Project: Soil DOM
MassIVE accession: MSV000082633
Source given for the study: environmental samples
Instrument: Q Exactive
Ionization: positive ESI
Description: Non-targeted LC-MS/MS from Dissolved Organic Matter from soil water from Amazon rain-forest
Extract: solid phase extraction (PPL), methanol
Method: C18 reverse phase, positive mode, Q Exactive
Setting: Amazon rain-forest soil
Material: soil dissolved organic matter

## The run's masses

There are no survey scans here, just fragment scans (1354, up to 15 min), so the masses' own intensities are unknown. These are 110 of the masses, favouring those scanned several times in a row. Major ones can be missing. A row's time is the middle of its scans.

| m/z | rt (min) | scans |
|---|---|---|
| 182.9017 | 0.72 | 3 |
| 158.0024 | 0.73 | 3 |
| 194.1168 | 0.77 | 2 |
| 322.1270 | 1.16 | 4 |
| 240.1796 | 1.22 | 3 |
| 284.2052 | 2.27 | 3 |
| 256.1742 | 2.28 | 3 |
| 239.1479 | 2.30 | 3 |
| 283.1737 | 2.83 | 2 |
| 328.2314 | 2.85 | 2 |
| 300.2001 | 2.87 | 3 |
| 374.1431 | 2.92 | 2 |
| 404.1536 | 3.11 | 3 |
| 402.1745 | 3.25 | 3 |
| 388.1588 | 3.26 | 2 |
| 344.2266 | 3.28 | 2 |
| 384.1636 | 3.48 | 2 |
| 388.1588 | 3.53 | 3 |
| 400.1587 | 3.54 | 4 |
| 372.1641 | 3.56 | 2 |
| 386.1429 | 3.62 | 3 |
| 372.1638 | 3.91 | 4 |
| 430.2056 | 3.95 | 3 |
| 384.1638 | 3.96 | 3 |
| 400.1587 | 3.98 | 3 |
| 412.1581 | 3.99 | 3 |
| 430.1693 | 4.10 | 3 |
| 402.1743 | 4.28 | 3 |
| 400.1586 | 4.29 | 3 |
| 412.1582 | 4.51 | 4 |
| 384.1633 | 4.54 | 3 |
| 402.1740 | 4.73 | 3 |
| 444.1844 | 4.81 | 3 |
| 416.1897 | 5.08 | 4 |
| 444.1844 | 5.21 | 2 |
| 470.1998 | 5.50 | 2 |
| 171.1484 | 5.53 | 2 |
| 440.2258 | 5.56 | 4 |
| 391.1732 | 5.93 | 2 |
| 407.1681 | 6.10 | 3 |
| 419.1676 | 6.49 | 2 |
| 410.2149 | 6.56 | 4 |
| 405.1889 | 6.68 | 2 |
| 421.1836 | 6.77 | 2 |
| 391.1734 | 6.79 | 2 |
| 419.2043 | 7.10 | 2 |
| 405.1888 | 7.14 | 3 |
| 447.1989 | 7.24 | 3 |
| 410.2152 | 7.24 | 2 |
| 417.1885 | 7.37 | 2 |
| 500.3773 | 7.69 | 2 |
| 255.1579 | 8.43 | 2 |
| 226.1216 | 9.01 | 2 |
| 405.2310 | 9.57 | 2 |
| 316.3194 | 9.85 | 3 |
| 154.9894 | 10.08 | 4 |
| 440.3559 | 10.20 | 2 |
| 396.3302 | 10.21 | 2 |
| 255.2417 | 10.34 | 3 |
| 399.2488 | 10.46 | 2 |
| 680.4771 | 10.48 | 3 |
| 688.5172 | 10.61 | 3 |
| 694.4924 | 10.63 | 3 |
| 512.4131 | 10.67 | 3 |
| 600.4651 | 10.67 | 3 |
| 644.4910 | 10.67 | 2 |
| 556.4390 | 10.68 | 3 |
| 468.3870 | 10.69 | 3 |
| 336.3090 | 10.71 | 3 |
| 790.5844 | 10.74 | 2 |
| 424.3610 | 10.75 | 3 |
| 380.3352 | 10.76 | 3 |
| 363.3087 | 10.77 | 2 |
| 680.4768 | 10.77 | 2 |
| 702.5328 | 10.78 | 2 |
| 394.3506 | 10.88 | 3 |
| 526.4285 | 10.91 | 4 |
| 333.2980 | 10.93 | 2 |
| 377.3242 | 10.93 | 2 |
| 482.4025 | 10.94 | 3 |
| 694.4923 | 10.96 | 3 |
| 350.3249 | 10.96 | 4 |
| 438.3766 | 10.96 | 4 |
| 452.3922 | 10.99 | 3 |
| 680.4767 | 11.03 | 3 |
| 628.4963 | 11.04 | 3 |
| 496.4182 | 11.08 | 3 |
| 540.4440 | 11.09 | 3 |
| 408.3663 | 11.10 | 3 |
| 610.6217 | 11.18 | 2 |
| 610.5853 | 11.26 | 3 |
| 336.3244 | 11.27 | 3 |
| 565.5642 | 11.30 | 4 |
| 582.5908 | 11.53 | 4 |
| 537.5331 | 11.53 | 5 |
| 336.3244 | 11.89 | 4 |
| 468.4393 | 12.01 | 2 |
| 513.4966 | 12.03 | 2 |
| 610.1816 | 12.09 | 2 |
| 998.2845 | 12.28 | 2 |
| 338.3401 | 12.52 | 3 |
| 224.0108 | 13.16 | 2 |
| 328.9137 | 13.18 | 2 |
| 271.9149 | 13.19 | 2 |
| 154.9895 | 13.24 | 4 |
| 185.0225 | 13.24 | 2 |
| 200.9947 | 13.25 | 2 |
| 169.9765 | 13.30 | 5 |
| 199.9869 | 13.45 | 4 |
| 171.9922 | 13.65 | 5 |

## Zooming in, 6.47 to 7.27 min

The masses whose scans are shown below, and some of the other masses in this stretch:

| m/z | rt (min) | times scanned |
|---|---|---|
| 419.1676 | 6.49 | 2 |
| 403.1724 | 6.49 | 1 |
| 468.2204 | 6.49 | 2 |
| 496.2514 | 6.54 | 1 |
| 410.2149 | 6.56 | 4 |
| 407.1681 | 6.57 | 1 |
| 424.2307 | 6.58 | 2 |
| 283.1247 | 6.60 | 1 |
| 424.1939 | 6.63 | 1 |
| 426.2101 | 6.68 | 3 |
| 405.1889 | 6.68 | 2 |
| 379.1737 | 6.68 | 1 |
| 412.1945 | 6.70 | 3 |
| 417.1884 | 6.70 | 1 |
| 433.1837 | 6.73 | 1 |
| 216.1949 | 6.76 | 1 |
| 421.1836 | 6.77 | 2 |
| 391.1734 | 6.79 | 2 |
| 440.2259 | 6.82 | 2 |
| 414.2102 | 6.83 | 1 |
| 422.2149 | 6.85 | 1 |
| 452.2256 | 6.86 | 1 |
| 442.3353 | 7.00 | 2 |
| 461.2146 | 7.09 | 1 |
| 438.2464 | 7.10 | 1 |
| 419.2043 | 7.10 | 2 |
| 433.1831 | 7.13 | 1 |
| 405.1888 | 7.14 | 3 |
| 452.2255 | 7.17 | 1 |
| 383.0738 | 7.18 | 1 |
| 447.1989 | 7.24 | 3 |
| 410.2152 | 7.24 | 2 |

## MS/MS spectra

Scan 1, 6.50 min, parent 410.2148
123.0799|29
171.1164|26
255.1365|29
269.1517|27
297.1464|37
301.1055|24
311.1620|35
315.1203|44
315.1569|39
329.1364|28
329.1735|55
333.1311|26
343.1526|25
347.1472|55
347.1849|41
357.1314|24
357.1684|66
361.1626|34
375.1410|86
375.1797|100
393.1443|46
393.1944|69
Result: Ion C21H32NO7+, likely [M+NH4]+ of C21H28O7; structure open. Estimated probability 0.96.
Peak formulas, by exact mass:
m/z 375.1797 C21H27O6+ (loss of H2O + NH3)
m/z 361.1626 C20H25O6+
m/z 357.1684 C21H25O5+ (loss of 2 H2O + NH3)
m/z 347.1849 C20H27O5+ (loss of CH5NO2)
m/z 347.1472 C19H23O6+
m/z 343.1526 C20H23O5+
m/z 333.1311 C18H21O6+
m/z 329.1735 C20H25O4+
m/z 329.1364 C19H21O5+
m/z 315.1569 C19H23O4+
m/z 315.1203 C18H19O5+
m/z 311.1620 C20H23O3+
m/z 297.1464 C19H21O3+
m/z 269.1517 C18H21O2+
m/z 171.1164 C13H15+
m/z 123.0799 C8H11O+

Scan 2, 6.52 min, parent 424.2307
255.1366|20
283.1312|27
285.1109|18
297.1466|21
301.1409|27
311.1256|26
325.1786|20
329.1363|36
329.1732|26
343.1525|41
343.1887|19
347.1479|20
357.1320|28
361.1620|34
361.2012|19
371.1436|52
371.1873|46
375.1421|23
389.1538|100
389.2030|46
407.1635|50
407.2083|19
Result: Composition C22H34NO7+; not identified further. This scan alone may not settle the call.

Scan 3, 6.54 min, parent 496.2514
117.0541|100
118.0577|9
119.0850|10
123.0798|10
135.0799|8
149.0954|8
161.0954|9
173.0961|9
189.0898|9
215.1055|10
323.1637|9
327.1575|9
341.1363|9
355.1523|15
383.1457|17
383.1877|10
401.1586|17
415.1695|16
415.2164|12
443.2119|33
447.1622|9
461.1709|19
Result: Ion formula probably C25H38NO9+. Estimated probability 0.78.
Peak formulas, by exact mass:
m/z 443.2119 C21H33NO9+•
m/z 401.1586 C22H25O7+
m/z 215.1055 C14H15O2+
m/z 189.0898 C12H13O2+
m/z 173.0961 C12H13O+
m/z 161.0954 C11H13O+
m/z 149.0954 C10H13O+
m/z 135.0799 C9H11O+
m/z 123.0798 C8H11O+
m/z 119.0850 C9H11+
m/z 117.0541 C5H9O3+

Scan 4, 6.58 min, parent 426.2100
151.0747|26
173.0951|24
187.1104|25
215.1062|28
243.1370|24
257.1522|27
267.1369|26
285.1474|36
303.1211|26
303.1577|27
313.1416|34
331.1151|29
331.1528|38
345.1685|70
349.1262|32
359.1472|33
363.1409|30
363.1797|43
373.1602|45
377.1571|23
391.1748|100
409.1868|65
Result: Ion C21H32NO8+, likely [M+NH4]+ of C21H28O8; structure open. Estimated probability 0.92.
Peak formulas, by exact mass:
m/z 391.1748 C21H27O7+ (loss of H2O + NH3)
m/z 377.1571 C20H25O7+
m/z 363.1797 C20H27O6+ (loss of CH5NO2)
m/z 359.1472 C20H23O6+
m/z 349.1262 C18H21O7+
m/z 345.1685 C20H25O5+
m/z 331.1528 C19H23O5+
m/z 331.1151 C18H19O6+
m/z 313.1416 C19H21O4+
m/z 303.1577 C18H23O4+ (loss of C3H9NO4)
m/z 285.1474 C18H21O3+
m/z 267.1369 C18H19O2+
m/z 257.1522 C17H21O2+ (loss of C4H11NO6)
m/z 243.1370 C16H19O2+ (loss of C5H13NO6)
m/z 215.1062 C14H15O2+
m/z 187.1104 C13H15O+
m/z 173.0951 C12H13O+
m/z 151.0747 C9H11O2+

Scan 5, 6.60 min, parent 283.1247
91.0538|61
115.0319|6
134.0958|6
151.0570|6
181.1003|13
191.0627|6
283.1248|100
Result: Composition C17H19N2S+; not identified further. Estimated probability 0.98. Likely class: Benzene and substituted derivatives.
Peak formulas, by exact mass:
m/z 283.1248 C17H19N2S+ precursor
m/z 191.0627 C10H11N2S+ (loss of C7H8)
m/z 181.1003 C14H13+ (loss of C3H6N2S)
m/z 151.0570 C9H11S+ (loss of C8H8N2)
m/z 134.0958 C9H12N+ (loss of C8H7NS)
m/z 115.0319 C4H7N2S+ (loss of C13H12)
m/z 91.0538 C7H7+ (loss of C10H12N2S)

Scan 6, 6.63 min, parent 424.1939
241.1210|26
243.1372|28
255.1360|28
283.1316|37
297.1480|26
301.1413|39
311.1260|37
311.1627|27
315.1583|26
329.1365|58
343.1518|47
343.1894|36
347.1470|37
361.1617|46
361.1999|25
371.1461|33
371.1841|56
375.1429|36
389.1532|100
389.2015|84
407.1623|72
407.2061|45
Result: Ion C21H30NO8+, likely [M+NH4]+ of C21H26O8; structure open. Estimated probability 0.92.
Peak formulas, by exact mass:
m/z 375.1429 C20H23O7+
m/z 371.1461 C21H23O6+ (loss of 2 H2O + NH3)
m/z 347.1470 C19H23O6+ (loss of C2H7NO2)
m/z 343.1518 C20H23O5+
m/z 329.1365 C19H21O5+
m/z 315.1583 C19H23O4+ (loss of C2H7NO4)
m/z 311.1627 C20H23O3+
m/z 311.1260 C19H19O4+
m/z 301.1413 C18H21O4+ (loss of C3H9NO4)
m/z 297.1480 C19H21O3+
m/z 283.1316 C18H19O3+
m/z 255.1360 C17H19O2+ (loss of C4H11NO6)
m/z 243.1372 C16H19O2+ (loss of C5H11NO6)
m/z 241.1210 C16H17O2+ (loss of C5H13NO6)

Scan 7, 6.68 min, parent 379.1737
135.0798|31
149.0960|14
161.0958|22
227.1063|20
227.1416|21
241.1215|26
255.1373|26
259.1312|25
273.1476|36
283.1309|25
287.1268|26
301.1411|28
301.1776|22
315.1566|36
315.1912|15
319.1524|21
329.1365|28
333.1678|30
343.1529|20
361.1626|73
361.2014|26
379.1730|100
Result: Ion C20H27O7+, likely [M+H]+ of C20H26O7; structure open. Estimated probability 0.91.
Peak formulas, by exact mass:
m/z 379.1730 C20H27O7+ precursor
m/z 361.1626 C20H25O6+ (loss of H2O)
m/z 343.1529 C20H23O5+ (loss of 2 H2O)
m/z 333.1678 C19H25O5+ (loss of CH2O2)
m/z 329.1365 C19H21O5+
m/z 319.1524 C18H23O5+ (loss of C2H4O2)
m/z 301.1776 C19H25O3+ (loss of CH2O4)
m/z 301.1411 C18H21O4+ (loss of C2H6O3)
m/z 287.1268 C17H19O4+ (loss of C3H8O3)
m/z 283.1309 C18H19O3+
m/z 273.1476 C17H21O3+ (loss of C3H6O4)
m/z 259.1312 C16H19O3+ (loss of C4H8O4)
m/z 255.1373 C17H19O2+ (loss of C3H8O5)
m/z 241.1215 C16H17O2+ (loss of C4H10O5)
m/z 227.1416 C16H19O+ (loss of C4H8O6)
m/z 227.1063 C15H15O2+ (loss of C5H12O5)
m/z 161.0958 C11H13O+
m/z 149.0960 C10H13O+
m/z 135.0798 C9H11O+

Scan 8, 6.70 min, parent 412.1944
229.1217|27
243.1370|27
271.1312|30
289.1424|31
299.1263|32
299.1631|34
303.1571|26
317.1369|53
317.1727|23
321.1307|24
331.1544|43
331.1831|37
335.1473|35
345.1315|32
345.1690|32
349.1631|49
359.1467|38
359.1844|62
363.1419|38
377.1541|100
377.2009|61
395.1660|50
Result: Ion C20H30NO8+, likely [M+NH4]+ of C20H26O8; structure open. This scan alone may not settle the call. Estimated probability 0.90.
Peak formulas, by exact mass:
m/z 363.1419 C19H23O7+
m/z 359.1467 C20H23O6+ (loss of 2 H2O + NH3)
m/z 349.1631 C19H25O6+ (loss of CH5NO2)
m/z 345.1315 C19H21O6+
m/z 335.1473 C18H23O6+ (loss of C2H7NO2)
m/z 317.1727 C19H25O4+ (loss of CH5NO4)
m/z 317.1369 C18H21O5+
m/z 303.1571 C18H23O4+ (loss of C2H7NO4)
m/z 299.1631 C19H23O3+
m/z 299.1263 C18H19O4+
m/z 289.1424 C17H21O4+ (loss of C3H9NO4)
m/z 271.1312 C17H19O3+
m/z 243.1370 C16H19O2+ (loss of C4H11NO6)
m/z 229.1217 C15H17O2+ (loss of C5H13NO6)

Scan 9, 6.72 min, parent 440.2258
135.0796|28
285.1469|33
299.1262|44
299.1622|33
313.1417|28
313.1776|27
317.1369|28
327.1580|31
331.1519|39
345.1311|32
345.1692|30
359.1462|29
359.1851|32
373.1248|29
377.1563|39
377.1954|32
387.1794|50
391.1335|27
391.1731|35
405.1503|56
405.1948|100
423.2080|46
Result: Ion C22H34NO8+, likely [M+NH4]+ of C22H30O8; structure open. Estimated probability 0.96.
Peak formulas, by exact mass:
m/z 391.1731 C21H27O7+
m/z 387.1794 C22H27O6+ (loss of 2 H2O + NH3)
m/z 377.1954 C21H29O6+ (loss of CH5NO2)
m/z 359.1462 C20H23O6+
m/z 345.1692 C20H25O5+
m/z 345.1311 C19H21O6+
m/z 331.1519 C19H23O5+
m/z 327.1580 C20H23O4+
m/z 313.1776 C20H25O3+
m/z 313.1417 C19H21O4+
m/z 299.1622 C19H23O3+
m/z 135.0796 C9H11O+

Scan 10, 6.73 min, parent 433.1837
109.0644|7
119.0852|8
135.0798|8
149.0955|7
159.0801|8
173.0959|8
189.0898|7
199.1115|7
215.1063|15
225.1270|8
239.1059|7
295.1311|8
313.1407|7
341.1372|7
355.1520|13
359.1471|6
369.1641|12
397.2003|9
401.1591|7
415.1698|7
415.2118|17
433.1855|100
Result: Composition C23H29O8+; not identified further. Estimated probability 1.00.
Peak formulas, by exact mass:
m/z 433.1855 C23H29O8+ precursor
m/z 401.1591 C22H25O7+ (loss of CH4O)
m/z 359.1471 C20H23O6+ (loss of C3H6O2)
m/z 355.1520 C21H23O5+ (loss of C2H6O3)
m/z 341.1372 C20H21O5+ (loss of C3H8O3)
m/z 295.1311 C19H19O3+ (loss of C4H10O5)
m/z 239.1059 C16H15O2+ (loss of C7H14O6)
m/z 225.1270 C16H17O+
m/z 215.1063 C14H15O2+
m/z 199.1115 C14H15O+
m/z 189.0898 C12H13O2+
m/z 173.0959 C12H13O+
m/z 159.0801 C11H11O+
m/z 149.0955 C10H13O+
m/z 135.0798 C9H11O+
m/z 119.0852 C9H11+
m/z 109.0644 C7H9O+

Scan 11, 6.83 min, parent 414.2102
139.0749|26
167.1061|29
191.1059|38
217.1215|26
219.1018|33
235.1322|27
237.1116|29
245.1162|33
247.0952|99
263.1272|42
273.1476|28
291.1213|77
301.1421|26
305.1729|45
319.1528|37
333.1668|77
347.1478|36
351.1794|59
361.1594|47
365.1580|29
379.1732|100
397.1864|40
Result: Ion C20H32NO8+, likely [M+NH4]+ of C20H28O8; structure open. Estimated probability 0.99.
Peak formulas, by exact mass:
m/z 379.1732 C20H27O7+ (loss of H2O + NH3)
m/z 365.1580 C19H25O7+
m/z 351.1794 C19H27O6+ (loss of CH5NO2)
m/z 347.1478 C19H23O6+
m/z 319.1528 C18H23O5+
m/z 305.1729 C18H25O4+ (loss of C2H7NO4)
m/z 301.1421 C18H21O4+
m/z 273.1476 C17H21O3+
m/z 263.1272 C15H19O4+ (loss of C5H13NO4)
m/z 237.1116 C13H17O4+ (loss of C7H15NO4)
m/z 235.1322 C14H19O3+ (loss of C6H13NO5)
m/z 217.1215 C14H17O2+ (loss of C6H15NO6)
m/z 191.1059 C12H15O2+
m/z 167.1061 C10H15O2+
m/z 139.0749 C8H11O2+

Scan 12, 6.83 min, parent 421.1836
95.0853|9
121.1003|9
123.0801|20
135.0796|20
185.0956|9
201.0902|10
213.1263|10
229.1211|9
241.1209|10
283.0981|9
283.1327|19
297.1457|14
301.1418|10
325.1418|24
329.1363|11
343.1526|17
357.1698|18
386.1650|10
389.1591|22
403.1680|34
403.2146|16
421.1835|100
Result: Composition C22H29O8+; not identified further. Estimated probability 0.91.
Peak formulas, by exact mass:
m/z 421.1835 C22H29O8+ precursor
m/z 389.1591 C21H25O7+ (loss of CH4O)
m/z 343.1526 C20H23O5+ (loss of C2H6O3)
m/z 329.1363 C19H21O5+ (loss of C3H8O3)
m/z 325.1418 C20H21O4+
m/z 301.1418 C18H21O4+ (loss of C4H8O4)
m/z 283.1327 C18H19O3+ (loss of C4H10O5)
m/z 241.1209 C16H17O2+ (loss of C6H12O6)
m/z 229.1211 C15H17O2+ (loss of C7H12O6)
m/z 213.1263 C15H17O+
m/z 201.0902 C13H13O2+
m/z 185.0956 C13H13O+
m/z 135.0796 C9H11O+
m/z 123.0801 C8H11O+
m/z 121.1003 C9H13+
m/z 95.0853 C7H11+

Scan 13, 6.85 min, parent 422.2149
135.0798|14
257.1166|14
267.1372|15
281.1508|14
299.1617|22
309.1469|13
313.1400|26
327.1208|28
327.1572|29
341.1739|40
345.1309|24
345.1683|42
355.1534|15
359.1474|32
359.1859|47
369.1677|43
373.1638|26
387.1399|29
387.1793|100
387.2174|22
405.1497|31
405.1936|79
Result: Ion C22H32NO7+, likely [M+NH4]+ of C22H28O7; structure open. Estimated probability 0.93.
Peak formulas, by exact mass:
m/z 387.1793 C22H27O6+ (loss of H2O + NH3)
m/z 373.1638 C21H25O6+
m/z 369.1677 C22H25O5+ (loss of 2 H2O + NH3)
m/z 359.1474 C20H23O6+
m/z 355.1534 C21H23O5+
m/z 345.1683 C20H25O5+ (loss of C2H7NO2)
m/z 345.1309 C19H21O6+
m/z 341.1739 C21H25O4+
m/z 327.1572 C20H23O4+
m/z 327.1208 C19H19O5+
m/z 309.1469 C20H21O3+
m/z 257.1166 C16H17O3+ (loss of C6H15NO4)
m/z 135.0798 C9H11O+

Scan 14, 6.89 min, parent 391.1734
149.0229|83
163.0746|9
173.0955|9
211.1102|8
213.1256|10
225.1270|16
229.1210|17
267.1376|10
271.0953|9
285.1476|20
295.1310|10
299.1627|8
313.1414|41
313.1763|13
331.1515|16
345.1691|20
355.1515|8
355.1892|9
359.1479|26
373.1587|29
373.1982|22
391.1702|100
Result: Precursor loses CH4O to 359.1479, CH2O2 to 345.1691, C6H10O5 to 229.1210. No formula scored well. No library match.

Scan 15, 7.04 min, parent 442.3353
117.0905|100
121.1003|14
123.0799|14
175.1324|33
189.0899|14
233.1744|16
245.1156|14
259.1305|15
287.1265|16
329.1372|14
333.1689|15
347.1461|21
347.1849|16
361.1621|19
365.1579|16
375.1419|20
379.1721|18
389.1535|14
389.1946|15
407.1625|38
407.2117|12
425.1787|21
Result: [M+NH4]+ of C21H44O8; probably PPG (7), CC(O)COC(C)COC(C)COC(C)COC(C)COC(C)COC(C)CO or a near isomer. Much of the strong signal is not assigned to this ion.

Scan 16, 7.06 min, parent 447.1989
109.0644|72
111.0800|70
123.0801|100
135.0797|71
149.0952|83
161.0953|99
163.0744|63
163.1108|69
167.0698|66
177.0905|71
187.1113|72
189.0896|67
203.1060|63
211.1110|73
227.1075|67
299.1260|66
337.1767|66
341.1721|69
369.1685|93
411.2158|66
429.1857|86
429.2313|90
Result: Ion C24H31O8+, likely [M+H]+ of C24H30O8; structure open. Estimated probability 0.77.
Peak formulas, by exact mass:
m/z 369.1685 C22H25O5+ (loss of C2H6O3)
m/z 341.1721 C21H25O4+ (loss of C3H6O4)
m/z 299.1260 C18H19O4+ (loss of C6H12O4)
m/z 211.1110 C15H15O+
m/z 203.1060 C13H15O2+
m/z 189.0896 C12H13O2+
m/z 187.1113 C13H15O+
m/z 177.0905 C11H13O2+
m/z 167.0698 C9H11O3+
m/z 163.1108 C11H15O+
m/z 163.0744 C10H11O2+
m/z 161.0953 C11H13O+
m/z 149.0952 C10H13O+
m/z 135.0797 C9H11O+
m/z 123.0801 C8H11O+
m/z 111.0800 C7H11O+
m/z 109.0644 C7H9O+

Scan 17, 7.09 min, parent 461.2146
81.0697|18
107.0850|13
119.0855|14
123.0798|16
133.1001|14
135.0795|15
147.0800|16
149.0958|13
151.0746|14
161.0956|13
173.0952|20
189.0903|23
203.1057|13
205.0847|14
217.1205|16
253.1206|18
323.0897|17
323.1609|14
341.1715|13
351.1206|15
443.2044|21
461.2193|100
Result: Ion C25H33O8+, likely [M+H]+ of C25H32O8; structure open. Estimated probability 0.84.
Peak formulas, by exact mass:
m/z 461.2193 C25H33O8+ precursor
m/z 443.2044 C25H31O7+ (loss of H2O)
m/z 253.1206 C17H17O2+
m/z 217.1205 C14H17O2+
m/z 205.0847 C12H13O3+
m/z 203.1057 C13H15O2+
m/z 189.0903 C12H13O2+
m/z 173.0952 C12H13O+
m/z 161.0956 C11H13O+
m/z 151.0746 C9H11O2+
m/z 149.0958 C10H13O+
m/z 147.0800 C10H11O+
m/z 135.0795 C9H11O+
m/z 133.1001 C10H13+
m/z 123.0798 C8H11O+
m/z 119.0855 C9H11+
m/z 107.0850 C8H11+
m/z 81.0697 C6H9+

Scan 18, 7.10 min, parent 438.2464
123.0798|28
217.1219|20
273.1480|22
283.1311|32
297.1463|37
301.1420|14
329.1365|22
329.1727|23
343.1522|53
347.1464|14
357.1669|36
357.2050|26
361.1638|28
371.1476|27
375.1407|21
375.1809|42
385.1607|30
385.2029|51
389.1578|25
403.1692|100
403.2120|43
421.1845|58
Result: Ion C23H36NO7+, likely [M+NH4]+ of C23H32O7; structure open.

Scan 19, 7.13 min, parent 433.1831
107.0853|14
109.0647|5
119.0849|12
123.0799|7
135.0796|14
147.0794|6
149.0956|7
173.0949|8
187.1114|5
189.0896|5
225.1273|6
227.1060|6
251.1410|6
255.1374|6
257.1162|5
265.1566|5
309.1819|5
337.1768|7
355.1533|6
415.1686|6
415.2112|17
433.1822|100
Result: Ion formula probably C23H29O8+. Estimated probability 0.84.
Peak formulas, by exact mass:
m/z 433.1822 C23H29O8+ precursor
m/z 355.1533 C21H23O5+ (loss of C2H6O3)
m/z 265.1566 C19H21O+ (loss of C4H8O7)
m/z 257.1162 C16H17O3+ (loss of C7H12O5)
m/z 255.1374 C17H19O2+ (loss of C6H10O6)
m/z 251.1410 C18H19O+ (loss of C5H10O7)
m/z 227.1060 C15H15O2+
m/z 225.1273 C16H17O+
m/z 189.0896 C12H13O2+
m/z 187.1114 C13H15O+
m/z 173.0949 C12H13O+
m/z 149.0956 C10H13O+
m/z 147.0794 C10H11O+
m/z 135.0796 C9H11O+
m/z 123.0799 C8H11O+
m/z 119.0849 C9H11+
m/z 109.0647 C7H9O+
m/z 107.0853 C8H11+

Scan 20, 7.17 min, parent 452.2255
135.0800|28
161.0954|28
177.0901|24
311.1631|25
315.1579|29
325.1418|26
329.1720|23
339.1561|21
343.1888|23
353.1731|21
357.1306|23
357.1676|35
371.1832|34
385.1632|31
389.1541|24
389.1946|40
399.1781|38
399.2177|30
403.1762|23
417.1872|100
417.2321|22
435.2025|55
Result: Ion C23H34NO8+, likely [M+NH4]+ of C23H30O8; structure open. Estimated probability 0.93.
Peak formulas, by exact mass:
m/z 399.1781 C23H27O6+ (loss of 2 H2O + NH3)
m/z 389.1946 C22H29O6+ (loss of CH5NO2)
m/z 385.1632 C22H25O6+
m/z 371.1832 C22H27O5+
m/z 357.1676 C21H25O5+
m/z 357.1306 C20H21O6+
m/z 353.1731 C22H25O4+
m/z 343.1888 C21H27O4+ (loss of C2H7NO4)
m/z 325.1418 C20H21O4+
m/z 315.1579 C19H23O4+ (loss of C4H11NO4)
m/z 311.1631 C20H23O3+
m/z 177.0901 C11H13O2+
m/z 161.0954 C11H13O+
m/z 135.0800 C9H11O+

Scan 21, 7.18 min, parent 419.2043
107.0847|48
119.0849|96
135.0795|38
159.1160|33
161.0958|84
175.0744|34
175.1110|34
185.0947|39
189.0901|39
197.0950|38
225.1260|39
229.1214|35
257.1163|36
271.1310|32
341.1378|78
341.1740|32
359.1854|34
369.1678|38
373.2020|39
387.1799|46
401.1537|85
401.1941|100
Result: Composition C23H31O7+; not identified further. Estimated probability 0.99.
Peak formulas, by exact mass:
m/z 401.1941 C23H29O6+ (loss of H2O)
m/z 387.1799 C22H27O6+ (loss of CH4O)
m/z 369.1678 C22H25O5+
m/z 341.1740 C21H25O4+ (loss of C2H6O3)
m/z 341.1378 C20H21O5+
m/z 271.1310 C17H19O3+ (loss of C6H12O4)
m/z 257.1163 C16H17O3+ (loss of C7H14O4)
m/z 229.1214 C15H17O2+ (loss of C8H14O5)
m/z 225.1260 C16H17O+ (loss of C7H14O6)
m/z 197.0950 C14H13O+
m/z 189.0901 C12H13O2+
m/z 185.0947 C13H13O+
m/z 175.1110 C12H15O+
m/z 175.0744 C11H11O2+
m/z 161.0958 C11H13O+
m/z 159.1160 C12H15+
m/z 135.0795 C9H11O+
m/z 119.0849 C9H11+
m/z 107.0847 C8H11+

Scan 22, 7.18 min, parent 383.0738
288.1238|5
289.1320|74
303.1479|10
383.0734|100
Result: Ion formula probably C20H20BrN2O+. This scan alone may not settle the call. Estimated probability 0.69.
Peak formulas, by exact mass:
m/z 383.0734 C20H20BrN2O+ precursor
m/z 303.1479 C20H19N2O+ (loss of HBr)
m/z 289.1320 C19H17N2O+ (loss of CH3Br)

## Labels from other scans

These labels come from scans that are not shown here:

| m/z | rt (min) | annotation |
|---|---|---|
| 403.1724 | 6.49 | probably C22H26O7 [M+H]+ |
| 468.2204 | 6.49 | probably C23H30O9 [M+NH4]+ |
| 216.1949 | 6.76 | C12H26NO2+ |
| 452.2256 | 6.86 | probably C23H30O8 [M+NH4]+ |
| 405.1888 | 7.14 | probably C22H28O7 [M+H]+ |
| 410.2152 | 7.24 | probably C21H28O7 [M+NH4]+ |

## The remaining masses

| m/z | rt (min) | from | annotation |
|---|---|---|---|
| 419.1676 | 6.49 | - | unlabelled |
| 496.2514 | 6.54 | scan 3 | tentatively C25H38NO9+ |
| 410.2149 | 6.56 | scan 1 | probably C21H28O7 [M+NH4]+ |
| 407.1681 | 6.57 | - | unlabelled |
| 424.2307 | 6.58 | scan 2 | probably C22H34NO7+ |
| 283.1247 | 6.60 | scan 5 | C17H19N2S+ |
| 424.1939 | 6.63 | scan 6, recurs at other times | probably C21H26O8 [M+NH4]+ (perhaps background, or a peak's tail) |
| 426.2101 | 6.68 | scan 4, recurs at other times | probably C21H28O8 [M+NH4]+ (perhaps background, or a peak's tail) |
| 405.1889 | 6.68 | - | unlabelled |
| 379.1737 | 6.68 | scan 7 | probably C20H26O7 [M+H]+ |
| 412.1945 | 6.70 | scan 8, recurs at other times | probably C20H26O8 [M+NH4]+ (perhaps background, or a peak's tail) |
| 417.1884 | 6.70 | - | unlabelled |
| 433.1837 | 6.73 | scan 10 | C23H29O8+ |
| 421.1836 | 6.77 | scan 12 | C22H29O8+ |
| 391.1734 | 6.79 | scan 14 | unlabelled |
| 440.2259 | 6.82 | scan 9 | probably C22H30O8 [M+NH4]+ |
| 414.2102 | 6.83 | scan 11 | probably C20H28O8 [M+NH4]+ |
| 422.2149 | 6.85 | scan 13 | probably C22H28O7 [M+NH4]+ |
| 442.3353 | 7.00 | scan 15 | likely PPG (7) or an isomer, C21H44O8 [M+NH4]+ (the spectrum may be mixed), usually a lab contaminant |
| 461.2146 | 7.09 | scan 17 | probably C25H32O8 [M+H]+ |
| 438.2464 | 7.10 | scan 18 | probably C23H32O7 [M+NH4]+ |
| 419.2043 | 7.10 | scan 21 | C23H31O7+ |
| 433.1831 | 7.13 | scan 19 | tentatively C23H29O8+ |
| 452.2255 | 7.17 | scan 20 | probably C23H30O8 [M+NH4]+ |
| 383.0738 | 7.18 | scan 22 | tentatively C20H20BrN2O+ |
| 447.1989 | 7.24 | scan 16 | probably C24H30O8 [M+H]+ |